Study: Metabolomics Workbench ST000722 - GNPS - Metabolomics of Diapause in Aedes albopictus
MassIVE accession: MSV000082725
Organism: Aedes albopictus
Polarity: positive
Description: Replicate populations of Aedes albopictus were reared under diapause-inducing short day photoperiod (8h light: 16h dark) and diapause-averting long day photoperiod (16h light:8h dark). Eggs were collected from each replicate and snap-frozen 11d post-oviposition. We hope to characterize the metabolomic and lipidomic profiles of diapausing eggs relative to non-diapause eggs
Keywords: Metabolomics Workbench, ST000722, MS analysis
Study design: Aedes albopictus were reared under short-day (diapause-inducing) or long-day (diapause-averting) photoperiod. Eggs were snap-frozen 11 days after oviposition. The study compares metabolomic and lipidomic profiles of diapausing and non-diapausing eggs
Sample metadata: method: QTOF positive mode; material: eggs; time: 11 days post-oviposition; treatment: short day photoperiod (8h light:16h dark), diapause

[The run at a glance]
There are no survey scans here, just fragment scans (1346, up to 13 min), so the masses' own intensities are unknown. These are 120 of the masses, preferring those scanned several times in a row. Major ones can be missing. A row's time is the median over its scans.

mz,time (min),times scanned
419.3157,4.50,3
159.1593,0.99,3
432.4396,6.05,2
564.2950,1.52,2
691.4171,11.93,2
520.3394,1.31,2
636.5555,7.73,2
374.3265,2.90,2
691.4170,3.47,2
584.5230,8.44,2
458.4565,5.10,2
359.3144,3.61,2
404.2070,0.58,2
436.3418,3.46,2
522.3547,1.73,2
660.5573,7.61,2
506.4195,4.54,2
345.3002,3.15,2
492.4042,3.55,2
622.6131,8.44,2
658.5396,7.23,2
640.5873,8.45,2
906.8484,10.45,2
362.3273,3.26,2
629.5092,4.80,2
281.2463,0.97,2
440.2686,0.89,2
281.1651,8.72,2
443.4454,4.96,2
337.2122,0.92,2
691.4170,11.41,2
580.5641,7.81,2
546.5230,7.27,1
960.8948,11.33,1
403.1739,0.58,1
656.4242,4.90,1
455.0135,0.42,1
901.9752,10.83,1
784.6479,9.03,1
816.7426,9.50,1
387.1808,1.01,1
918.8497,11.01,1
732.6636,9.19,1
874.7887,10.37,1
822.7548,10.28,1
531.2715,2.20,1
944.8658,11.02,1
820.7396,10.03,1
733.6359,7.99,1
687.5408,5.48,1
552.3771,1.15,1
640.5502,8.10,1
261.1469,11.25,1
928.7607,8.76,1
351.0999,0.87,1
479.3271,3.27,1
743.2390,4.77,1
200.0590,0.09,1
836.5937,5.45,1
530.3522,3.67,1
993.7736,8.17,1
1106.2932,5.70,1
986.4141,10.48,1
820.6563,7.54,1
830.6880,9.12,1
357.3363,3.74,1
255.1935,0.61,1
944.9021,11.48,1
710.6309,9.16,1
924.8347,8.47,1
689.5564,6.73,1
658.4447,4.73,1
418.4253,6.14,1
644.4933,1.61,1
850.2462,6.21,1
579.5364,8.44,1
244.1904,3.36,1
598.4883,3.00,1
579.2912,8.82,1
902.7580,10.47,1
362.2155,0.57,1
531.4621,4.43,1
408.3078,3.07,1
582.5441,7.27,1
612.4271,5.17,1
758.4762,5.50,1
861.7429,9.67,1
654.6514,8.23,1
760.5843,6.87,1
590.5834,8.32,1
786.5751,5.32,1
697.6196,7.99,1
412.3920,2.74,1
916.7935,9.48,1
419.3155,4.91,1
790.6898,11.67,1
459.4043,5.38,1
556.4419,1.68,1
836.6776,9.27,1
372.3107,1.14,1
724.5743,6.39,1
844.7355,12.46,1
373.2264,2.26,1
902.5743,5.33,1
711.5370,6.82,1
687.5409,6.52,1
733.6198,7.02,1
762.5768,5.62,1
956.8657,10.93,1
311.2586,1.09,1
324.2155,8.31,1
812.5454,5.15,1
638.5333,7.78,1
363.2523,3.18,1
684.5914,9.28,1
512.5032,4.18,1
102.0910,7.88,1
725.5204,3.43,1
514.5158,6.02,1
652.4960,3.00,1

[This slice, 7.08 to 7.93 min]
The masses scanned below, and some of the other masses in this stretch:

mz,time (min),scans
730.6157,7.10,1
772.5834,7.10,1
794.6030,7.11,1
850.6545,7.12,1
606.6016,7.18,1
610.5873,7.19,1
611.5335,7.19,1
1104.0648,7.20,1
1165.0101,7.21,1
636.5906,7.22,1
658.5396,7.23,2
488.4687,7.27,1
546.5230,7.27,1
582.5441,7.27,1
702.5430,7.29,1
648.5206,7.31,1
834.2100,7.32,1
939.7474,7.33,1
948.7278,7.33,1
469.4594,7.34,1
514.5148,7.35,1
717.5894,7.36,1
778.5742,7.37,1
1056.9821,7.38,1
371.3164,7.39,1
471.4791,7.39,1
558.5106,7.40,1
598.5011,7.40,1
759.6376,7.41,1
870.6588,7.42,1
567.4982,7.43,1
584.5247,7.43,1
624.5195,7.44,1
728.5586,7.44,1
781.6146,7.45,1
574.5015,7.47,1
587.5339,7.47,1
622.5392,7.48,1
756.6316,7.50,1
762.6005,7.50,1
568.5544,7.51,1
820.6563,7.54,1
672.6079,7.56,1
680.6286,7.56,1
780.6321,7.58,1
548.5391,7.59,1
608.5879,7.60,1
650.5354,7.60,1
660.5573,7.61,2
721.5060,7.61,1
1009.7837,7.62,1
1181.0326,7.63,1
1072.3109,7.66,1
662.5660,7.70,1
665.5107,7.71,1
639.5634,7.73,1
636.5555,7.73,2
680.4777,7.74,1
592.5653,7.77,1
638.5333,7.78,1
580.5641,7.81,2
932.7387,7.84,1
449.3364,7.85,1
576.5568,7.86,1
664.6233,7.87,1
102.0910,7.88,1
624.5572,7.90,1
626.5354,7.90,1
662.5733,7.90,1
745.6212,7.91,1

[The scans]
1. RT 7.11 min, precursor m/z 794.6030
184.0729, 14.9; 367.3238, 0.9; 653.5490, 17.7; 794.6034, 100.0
A weak lead: PC O-38:5, C46H84NO7P, [M+H]+.
Peak assignments:
  794.6034: C46H85NO7P+ precursor
  184.0729: C5H15NO4P+

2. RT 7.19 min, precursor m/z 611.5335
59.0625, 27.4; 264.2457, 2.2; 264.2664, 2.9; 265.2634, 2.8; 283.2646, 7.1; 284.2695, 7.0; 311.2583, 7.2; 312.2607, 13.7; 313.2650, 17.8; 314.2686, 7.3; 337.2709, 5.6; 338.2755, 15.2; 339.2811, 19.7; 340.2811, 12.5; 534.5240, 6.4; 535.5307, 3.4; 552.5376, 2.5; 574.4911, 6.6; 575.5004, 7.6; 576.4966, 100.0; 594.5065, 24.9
Losses from the precursor: NH3 to 594.5065, H2O + NH3 to 576.4966.

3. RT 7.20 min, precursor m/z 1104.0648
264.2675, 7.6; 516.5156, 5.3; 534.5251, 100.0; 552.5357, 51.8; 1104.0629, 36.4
Ion formula probably C70H139N2O6+. Much of the strong signal is not assigned to this ion.

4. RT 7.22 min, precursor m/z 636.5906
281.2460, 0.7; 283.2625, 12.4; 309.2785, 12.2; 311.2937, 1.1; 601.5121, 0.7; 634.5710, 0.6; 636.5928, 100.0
Likely formula C40H78NO4 ([M]+, ion C40H78NO4+). Likely class: Fatty Acyls.
Ranked candidates for C40H78NO4 [M]+:
  CCCCCCCCC=CCCCCCCCC(=O)OCC[N+](C)(C)CCOC(=O)CCCCCCCCCCCCCCC (in silico) 21%
  none of these 79%
Peak assignments:
  636.5928: C40H78NO4+ precursor
  311.2937: C20H39O2+
  309.2785: C20H37O2+
  283.2625: C18H35O2+
  281.2460: C18H33O2+

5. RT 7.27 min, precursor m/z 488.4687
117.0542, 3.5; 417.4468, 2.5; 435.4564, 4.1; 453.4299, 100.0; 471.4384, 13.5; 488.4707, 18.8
Ion formula probably C29H62NO4+.
Peak assignments:
  488.4707: C29H62NO4+ precursor
  471.4384: C29H59O4+
  453.4299: C29H57O3+

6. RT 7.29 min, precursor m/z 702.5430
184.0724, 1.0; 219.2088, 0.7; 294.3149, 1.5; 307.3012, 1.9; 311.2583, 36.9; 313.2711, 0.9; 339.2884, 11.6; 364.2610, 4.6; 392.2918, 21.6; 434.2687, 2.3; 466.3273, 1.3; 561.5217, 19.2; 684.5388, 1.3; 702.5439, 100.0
A weak lead: PE O-34:2, C39H76NO7P, [M+H]+.
Peak assignments:
  702.5439: C39H77NO7P+ precursor
  561.5217: C37H69O3+
  434.2687: C21H41NO6P+
  392.2918: C20H43NO4P+
  339.2884: C21H39O3+
  311.2583: C19H35O3+

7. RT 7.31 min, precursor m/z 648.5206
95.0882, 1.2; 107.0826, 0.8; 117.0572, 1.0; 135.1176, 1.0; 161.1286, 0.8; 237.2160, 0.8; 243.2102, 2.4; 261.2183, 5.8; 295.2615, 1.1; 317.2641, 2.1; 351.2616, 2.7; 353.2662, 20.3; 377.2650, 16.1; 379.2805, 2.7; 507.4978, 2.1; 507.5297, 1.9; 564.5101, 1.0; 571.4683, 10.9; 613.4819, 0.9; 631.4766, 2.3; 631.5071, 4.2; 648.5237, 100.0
Ion formula probably C39H70NO6+.
Peak assignments:
  648.5237: C39H70NO6+ precursor
  613.4819: C39H65O5+
  571.4683: C37H63O4+
  353.2662: C21H37O4+
  295.2615: C19H35O2+
  243.2102: C18H27+
  135.1176: C10H15+

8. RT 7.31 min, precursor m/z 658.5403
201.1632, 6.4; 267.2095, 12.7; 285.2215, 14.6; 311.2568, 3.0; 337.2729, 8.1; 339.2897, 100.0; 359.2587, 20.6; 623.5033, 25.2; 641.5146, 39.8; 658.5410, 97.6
DG 18:1_20:5, C41H68O5, [M+NH4]+; diacylglycerol by its class-specific fragments. Chain lengths come from the fragments; sn-positions and double-bond positions are open.
Peak assignments:
  658.5410: C41H72NO5+ precursor
  641.5146: C41H69O5+
  623.5033: C41H67O4+
  359.2587: C23H35O3+
  339.2897: C21H39O3+
  337.2729: C21H37O3+
  285.2215: C20H29O+
  267.2095: C20H27+
  201.1632: C15H21+

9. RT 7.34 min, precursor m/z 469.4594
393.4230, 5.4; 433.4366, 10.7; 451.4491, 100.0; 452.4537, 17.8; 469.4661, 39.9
Ion formula probably C30H61O3+.
Ranked candidates for C30H60O3 [M+H]+:
  2,4,6-tri(nonyl)-1,3,5-trioxane, CCCCCCCCCC1OC(CCCCCCCCC)OC(CCCCCCCCC)O1 38%
  none of these 62%
Peak assignments:
  469.4661: C30H61O3+ precursor
  451.4491: C30H59O2+
  433.4366: C30H57O+

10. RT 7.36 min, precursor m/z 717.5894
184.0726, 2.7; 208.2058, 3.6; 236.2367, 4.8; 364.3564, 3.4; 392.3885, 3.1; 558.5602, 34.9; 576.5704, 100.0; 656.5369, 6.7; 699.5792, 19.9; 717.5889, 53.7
Probably PE-Cer 38:1;O2, C40H81N2O6P, as [M+H]+.
Peak assignments:
  717.5889: C40H82N2O6P+ precursor
  699.5792: C40H80N2O5P+
  656.5369: C38H75NO5P+
  576.5704: C38H74NO2+
  558.5602: C38H72NO+
  236.2367: C16H30N+

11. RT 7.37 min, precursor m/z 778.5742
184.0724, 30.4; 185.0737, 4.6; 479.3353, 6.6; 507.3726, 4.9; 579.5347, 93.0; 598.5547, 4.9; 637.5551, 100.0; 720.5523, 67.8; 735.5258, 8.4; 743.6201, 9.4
Ion formula probably C45H81NO7P+. Likely class: Glycerophospholipids.
Peak assignments:
  735.5258: C43H76O7P+
  637.5551: C43H73O3+
  598.5547: C40H72NO2+
  579.5347: C37H71O4+
  184.0724: C5H15NO4P+

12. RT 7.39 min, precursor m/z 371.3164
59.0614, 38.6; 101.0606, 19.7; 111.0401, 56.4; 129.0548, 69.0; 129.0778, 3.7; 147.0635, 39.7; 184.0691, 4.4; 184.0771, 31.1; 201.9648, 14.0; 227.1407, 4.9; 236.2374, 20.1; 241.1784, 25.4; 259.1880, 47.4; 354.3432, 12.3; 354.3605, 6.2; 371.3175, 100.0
Small ions: 129.0548 C6H9O3+, 101.0606 C5H9O2+.

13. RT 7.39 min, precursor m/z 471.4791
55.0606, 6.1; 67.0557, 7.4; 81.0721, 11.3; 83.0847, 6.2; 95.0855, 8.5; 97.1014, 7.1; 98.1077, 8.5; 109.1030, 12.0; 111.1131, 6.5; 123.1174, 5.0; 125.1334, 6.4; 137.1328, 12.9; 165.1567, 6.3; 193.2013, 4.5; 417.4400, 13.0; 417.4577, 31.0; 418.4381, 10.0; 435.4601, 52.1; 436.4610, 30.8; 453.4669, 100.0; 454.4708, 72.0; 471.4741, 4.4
Losses from the precursor: H2O to 453.4669. Small ions: 137.1328 C10H17+, 97.1014 C7H13+, 95.0855 C7H11+, 83.0847 C6H11+.

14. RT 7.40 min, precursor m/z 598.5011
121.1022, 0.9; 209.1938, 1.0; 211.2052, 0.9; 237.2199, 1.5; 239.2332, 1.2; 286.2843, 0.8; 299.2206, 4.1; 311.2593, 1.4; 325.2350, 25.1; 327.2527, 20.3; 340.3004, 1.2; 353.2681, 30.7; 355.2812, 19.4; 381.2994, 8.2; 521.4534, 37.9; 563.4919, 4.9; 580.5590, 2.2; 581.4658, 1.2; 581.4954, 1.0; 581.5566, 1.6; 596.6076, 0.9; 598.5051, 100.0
Likely formula C35H64O6 ([M+NH4]+, ion C35H68NO6+). Likely class: Glycerolipids.
Peak assignments:
  598.5051: C35H68NO6+ precursor
  563.4919: C35H65NO4+•
  521.4534: C33H61O4+
  381.2994: C23H41O4+
  355.2812: C21H39O4+
  353.2681: C21H37O4+
  327.2527: C19H35O4+
  325.2350: C19H33O4+
  299.2206: C17H31O4+

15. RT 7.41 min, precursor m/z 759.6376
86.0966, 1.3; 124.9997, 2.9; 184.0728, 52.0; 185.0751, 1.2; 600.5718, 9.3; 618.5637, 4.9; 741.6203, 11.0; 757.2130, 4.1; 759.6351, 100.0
Fragments are those of a sphingomyelin. Mass fits SM 38:1;O2, C43H87N2O6P, as [M+H]+.
Peak assignments:
  759.6351: C43H88N2O6P+ precursor
  741.6203: C43H86N2O5P+
  600.5718: C40H74NO2+
  184.0728: C5H15NO4P+
  124.9997: C2H6O4P+

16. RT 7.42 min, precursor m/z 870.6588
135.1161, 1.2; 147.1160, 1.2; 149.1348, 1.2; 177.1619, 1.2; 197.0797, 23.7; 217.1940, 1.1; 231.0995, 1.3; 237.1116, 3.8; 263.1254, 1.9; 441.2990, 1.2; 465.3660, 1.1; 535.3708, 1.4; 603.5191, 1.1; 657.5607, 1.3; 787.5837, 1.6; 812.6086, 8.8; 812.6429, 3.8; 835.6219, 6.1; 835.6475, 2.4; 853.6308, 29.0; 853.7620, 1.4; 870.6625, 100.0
Losses from the precursor: NH3 to 853.6308, H2O + NH3 to 835.6219.

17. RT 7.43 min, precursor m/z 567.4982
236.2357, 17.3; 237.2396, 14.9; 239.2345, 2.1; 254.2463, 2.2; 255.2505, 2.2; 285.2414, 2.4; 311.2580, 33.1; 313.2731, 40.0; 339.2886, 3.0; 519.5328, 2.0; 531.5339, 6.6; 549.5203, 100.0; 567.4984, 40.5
Ion formula C35H67O5+; adduct and structure open. Much of the strong signal is not assigned to this ion.

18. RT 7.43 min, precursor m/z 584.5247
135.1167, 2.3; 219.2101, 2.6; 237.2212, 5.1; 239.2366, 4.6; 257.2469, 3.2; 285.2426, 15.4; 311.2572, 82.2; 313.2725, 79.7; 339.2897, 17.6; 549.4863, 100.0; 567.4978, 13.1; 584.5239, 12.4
Fragments are those of a diacylglycerol. Mass fits DG 16:0_16:1, C35H66O5, as [M+NH4]+.
Peak assignments:
  584.5239: C35H70NO5+ precursor
  567.4978: C35H67O5+
  549.4863: C35H65O4+
  339.2897: C21H39O3+
  313.2725: C19H37O3+
  311.2572: C19H35O3+
  285.2426: C17H33O3+
  239.2366: C16H31O+
  237.2212: C16H29O+

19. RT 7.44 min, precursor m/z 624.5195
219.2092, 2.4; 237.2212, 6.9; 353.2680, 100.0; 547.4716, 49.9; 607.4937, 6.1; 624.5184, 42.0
Ion formula probably C37H70NO6+.
Peak assignments:
  624.5184: C37H70NO6+ precursor
  607.4937: C37H67O6+
  547.4716: C35H63O4+
  353.2680: C21H37O4+
  237.2212: C16H29O+

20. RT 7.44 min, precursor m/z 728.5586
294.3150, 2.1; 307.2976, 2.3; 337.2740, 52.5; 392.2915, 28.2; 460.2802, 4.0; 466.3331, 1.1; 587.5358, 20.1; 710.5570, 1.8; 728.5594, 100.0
A weak lead: PE O-36:3, C41H78NO7P, [M+H]+.
Peak assignments:
  728.5594: C41H79NO7P+ precursor
  587.5358: C39H71O3+
  460.2802: C23H43NO6P+
  337.2740: C21H37O3+
  307.2976: C21H39O+

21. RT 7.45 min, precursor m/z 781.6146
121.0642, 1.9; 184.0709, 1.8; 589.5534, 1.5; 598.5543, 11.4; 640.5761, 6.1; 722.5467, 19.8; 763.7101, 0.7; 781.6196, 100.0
Elutes with scan 15, and the two masses fit one molecule, C43H87N2O6P, as [M+H]+ there and [M+Na]+ here. So this ion is probably C43H87N2NaO6P+.
Peak assignments:
  781.6196: C43H87N2NaO6P+ precursor
  722.5467: C40H78NNaO6P+
  121.0642: C8H9O+

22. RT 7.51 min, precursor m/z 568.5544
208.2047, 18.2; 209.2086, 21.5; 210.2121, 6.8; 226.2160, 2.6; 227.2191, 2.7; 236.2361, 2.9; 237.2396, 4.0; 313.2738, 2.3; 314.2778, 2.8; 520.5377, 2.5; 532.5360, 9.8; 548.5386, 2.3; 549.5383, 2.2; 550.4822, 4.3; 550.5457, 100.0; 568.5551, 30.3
Ion formula probably C36H72NO3+. The selected precursor is its M+2 isotope peak.

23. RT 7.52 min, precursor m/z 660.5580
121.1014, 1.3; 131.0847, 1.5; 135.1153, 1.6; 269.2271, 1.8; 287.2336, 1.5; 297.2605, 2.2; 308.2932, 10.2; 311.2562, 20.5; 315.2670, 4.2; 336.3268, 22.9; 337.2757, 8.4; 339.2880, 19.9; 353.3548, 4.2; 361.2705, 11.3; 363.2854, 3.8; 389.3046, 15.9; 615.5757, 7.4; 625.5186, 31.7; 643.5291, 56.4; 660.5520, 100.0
Ion formula C41H74NO5+; adduct and structure open. Likely class: Glycerolipids.
Peak assignments:
  660.5520: C41H74NO5+ precursor
  643.5291: C41H71O5+
  625.5186: C41H69O4+
  389.3046: C25H41O3+
  361.2705: C23H37O3+
  339.2880: C21H39O3+
  337.2757: C24H35N+•
  336.3268: C22H42NO+
  315.2670: C22H35O+
  311.2562: C19H35O3+
  308.2932: C20H38NO+

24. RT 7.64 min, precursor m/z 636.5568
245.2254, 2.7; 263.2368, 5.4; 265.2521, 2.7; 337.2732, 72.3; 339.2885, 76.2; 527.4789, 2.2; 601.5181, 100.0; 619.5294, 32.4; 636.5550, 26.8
diacylglycerol; DG 18:1_18:2; C39H70O5; [M+NH4]+.
Peak assignments:
  636.5550: C39H74NO5+ precursor
  619.5294: C39H71O5+
  601.5181: C39H69O4+
  339.2885: C21H39O3+
  337.2732: C21H37O3+
  263.2368: C18H31O+

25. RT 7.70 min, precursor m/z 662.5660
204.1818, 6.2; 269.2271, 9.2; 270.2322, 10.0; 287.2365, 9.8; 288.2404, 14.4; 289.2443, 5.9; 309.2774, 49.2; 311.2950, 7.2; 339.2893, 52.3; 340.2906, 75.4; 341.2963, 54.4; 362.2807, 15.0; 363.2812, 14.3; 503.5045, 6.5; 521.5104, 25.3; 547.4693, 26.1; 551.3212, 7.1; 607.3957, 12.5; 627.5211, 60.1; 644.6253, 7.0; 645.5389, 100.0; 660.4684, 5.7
Ion formula probably C41H74NO5+. The selected precursor is its M+2 isotope peak.

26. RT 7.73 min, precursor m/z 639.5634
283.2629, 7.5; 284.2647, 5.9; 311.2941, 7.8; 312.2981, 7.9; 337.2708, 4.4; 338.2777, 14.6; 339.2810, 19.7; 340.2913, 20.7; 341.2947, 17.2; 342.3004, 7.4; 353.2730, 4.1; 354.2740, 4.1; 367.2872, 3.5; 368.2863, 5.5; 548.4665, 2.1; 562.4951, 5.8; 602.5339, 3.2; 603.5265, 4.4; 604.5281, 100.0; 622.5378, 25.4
Ion formula probably C38H75N2O5+. Another ion of the same compound would help confirm this.
Peak assignments:
  622.5378: C38H72NO5+
  604.5281: C38H70NO4+
  341.2947: C23H37N2+
  339.2810: C23H35N2+
  311.2941: C20H39O2+
  283.2629: C18H35O2+

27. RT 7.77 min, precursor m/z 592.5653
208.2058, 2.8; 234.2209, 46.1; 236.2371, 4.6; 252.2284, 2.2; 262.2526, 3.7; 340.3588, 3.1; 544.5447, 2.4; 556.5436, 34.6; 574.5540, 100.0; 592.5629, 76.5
Likely formula C38H73NO3 ([M+H]+, ion C38H74NO3+).
Peak assignments:
  592.5629: C38H74NO3+ precursor
  574.5540: C38H72NO2+
  556.5436: C38H70NO+
  236.2371: C16H30N+
  234.2209: C16H28N+

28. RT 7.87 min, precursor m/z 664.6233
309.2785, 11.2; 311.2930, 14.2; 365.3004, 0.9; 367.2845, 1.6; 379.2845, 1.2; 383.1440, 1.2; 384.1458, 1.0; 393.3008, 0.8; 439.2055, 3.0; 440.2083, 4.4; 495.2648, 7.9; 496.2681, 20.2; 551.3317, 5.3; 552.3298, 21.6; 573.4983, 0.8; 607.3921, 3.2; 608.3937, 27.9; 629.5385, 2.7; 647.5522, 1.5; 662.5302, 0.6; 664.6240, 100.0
Likely formula C42H82NO4 ([M]+, ion C42H82NO4+).

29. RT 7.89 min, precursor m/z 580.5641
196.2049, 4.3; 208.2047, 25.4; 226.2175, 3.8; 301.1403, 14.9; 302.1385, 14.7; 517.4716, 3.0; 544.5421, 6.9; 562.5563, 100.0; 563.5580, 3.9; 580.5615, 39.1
A weak lead: Cer 37:1;O2, C37H73NO3, [M+H]+.
Peak assignments:
  580.5615: C37H74NO3+ precursor
  562.5563: C37H72NO2+
  544.5421: C37H70NO+
  208.2047: C14H26N+
  196.2049: C13H26N+

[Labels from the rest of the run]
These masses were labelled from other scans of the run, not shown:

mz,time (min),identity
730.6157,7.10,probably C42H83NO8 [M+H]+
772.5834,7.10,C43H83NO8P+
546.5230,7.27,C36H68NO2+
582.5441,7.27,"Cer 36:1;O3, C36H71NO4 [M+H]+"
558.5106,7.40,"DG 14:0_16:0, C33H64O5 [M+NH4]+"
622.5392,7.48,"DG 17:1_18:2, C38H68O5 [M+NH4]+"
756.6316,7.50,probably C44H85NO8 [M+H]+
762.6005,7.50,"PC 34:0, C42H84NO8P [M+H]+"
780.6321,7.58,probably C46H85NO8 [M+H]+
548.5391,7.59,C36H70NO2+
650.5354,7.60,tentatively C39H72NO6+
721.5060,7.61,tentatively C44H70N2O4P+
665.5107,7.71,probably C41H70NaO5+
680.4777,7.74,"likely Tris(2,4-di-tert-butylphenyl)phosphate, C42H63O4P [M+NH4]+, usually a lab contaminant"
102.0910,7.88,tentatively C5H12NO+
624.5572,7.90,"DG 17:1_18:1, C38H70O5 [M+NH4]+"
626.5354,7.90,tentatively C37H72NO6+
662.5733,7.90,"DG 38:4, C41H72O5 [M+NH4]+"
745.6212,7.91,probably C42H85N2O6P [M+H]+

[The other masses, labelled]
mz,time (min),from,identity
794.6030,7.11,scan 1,"tentatively PC O-38:5, C46H84NO7P [M+H]+"
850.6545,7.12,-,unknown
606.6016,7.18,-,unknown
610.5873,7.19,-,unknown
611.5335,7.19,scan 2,unknown
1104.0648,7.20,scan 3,tentatively C70H139N2O6+ (the spectrum may be mixed)
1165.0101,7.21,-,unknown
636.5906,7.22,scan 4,probably C40H78NO4 [M]+
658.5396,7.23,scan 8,"DG 18:1_20:5, C41H68O5 [M+NH4]+"
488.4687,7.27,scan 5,tentatively C29H62NO4+
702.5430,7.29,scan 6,"tentatively PE O-34:2, C39H76NO7P [M+H]+"
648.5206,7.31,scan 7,tentatively C39H70NO6+
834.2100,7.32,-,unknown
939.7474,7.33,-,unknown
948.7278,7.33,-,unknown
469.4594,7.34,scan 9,tentatively C30H61O3+
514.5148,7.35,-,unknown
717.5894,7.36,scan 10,"likely PE-Cer 38:1;O2, C40H81N2O6P [M+H]+"
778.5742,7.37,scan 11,tentatively C45H81NO7P+
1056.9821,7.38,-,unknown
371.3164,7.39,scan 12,unknown
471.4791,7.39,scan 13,unknown
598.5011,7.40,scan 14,probably C35H64O6 [M+NH4]+
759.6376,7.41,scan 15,"SM 38:1;O2, C43H87N2O6P [M+H]+"
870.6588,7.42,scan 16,unknown
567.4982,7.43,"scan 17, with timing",probably [M+H]+ of the molecule that gives 584.5247 (DG 16:0_16:1)
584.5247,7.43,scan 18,"DG 16:0_16:1, C35H66O5 [M+NH4]+"
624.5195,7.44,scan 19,tentatively C37H70NO6+
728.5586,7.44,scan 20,"tentatively PE O-36:3, C41H78NO7P [M+H]+"
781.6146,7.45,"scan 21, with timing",probably [M+Na]+ of the molecule that gives 759.6376 (SM 38:1;O2)
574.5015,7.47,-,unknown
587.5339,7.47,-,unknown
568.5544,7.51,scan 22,perhaps an isotope peak of C36H72NO3+
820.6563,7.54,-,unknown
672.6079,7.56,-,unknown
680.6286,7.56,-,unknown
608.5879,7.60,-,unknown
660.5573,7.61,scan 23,C41H74NO5+
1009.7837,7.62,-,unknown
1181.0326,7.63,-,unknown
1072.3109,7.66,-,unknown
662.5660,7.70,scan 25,perhaps an isotope peak of C41H74NO5+
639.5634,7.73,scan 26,tentatively C38H75N2O5+
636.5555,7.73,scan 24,"DG 18:1_18:2, C39H70O5 [M+NH4]+"
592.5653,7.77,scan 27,probably C38H73NO3 [M+H]+
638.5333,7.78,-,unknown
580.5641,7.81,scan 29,"tentatively Cer 37:1;O2, C37H73NO3 [M+H]+"
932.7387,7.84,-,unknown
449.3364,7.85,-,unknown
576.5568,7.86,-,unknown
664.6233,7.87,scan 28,probably C42H82NO4 [M]+

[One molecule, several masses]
- At 7.41 min, 2 masses probably come from one molecule, SM 38:1;O2 (C43H87N2O6P): 759.6376 [M+H]+ and 781.6146 [M+Na]+.
- At 7.43 min, 2 masses probably come from one molecule, DG 16:0_16:1 (C35H66O5): 584.5247 [M+NH4]+ and 567.4982 [M+H]+.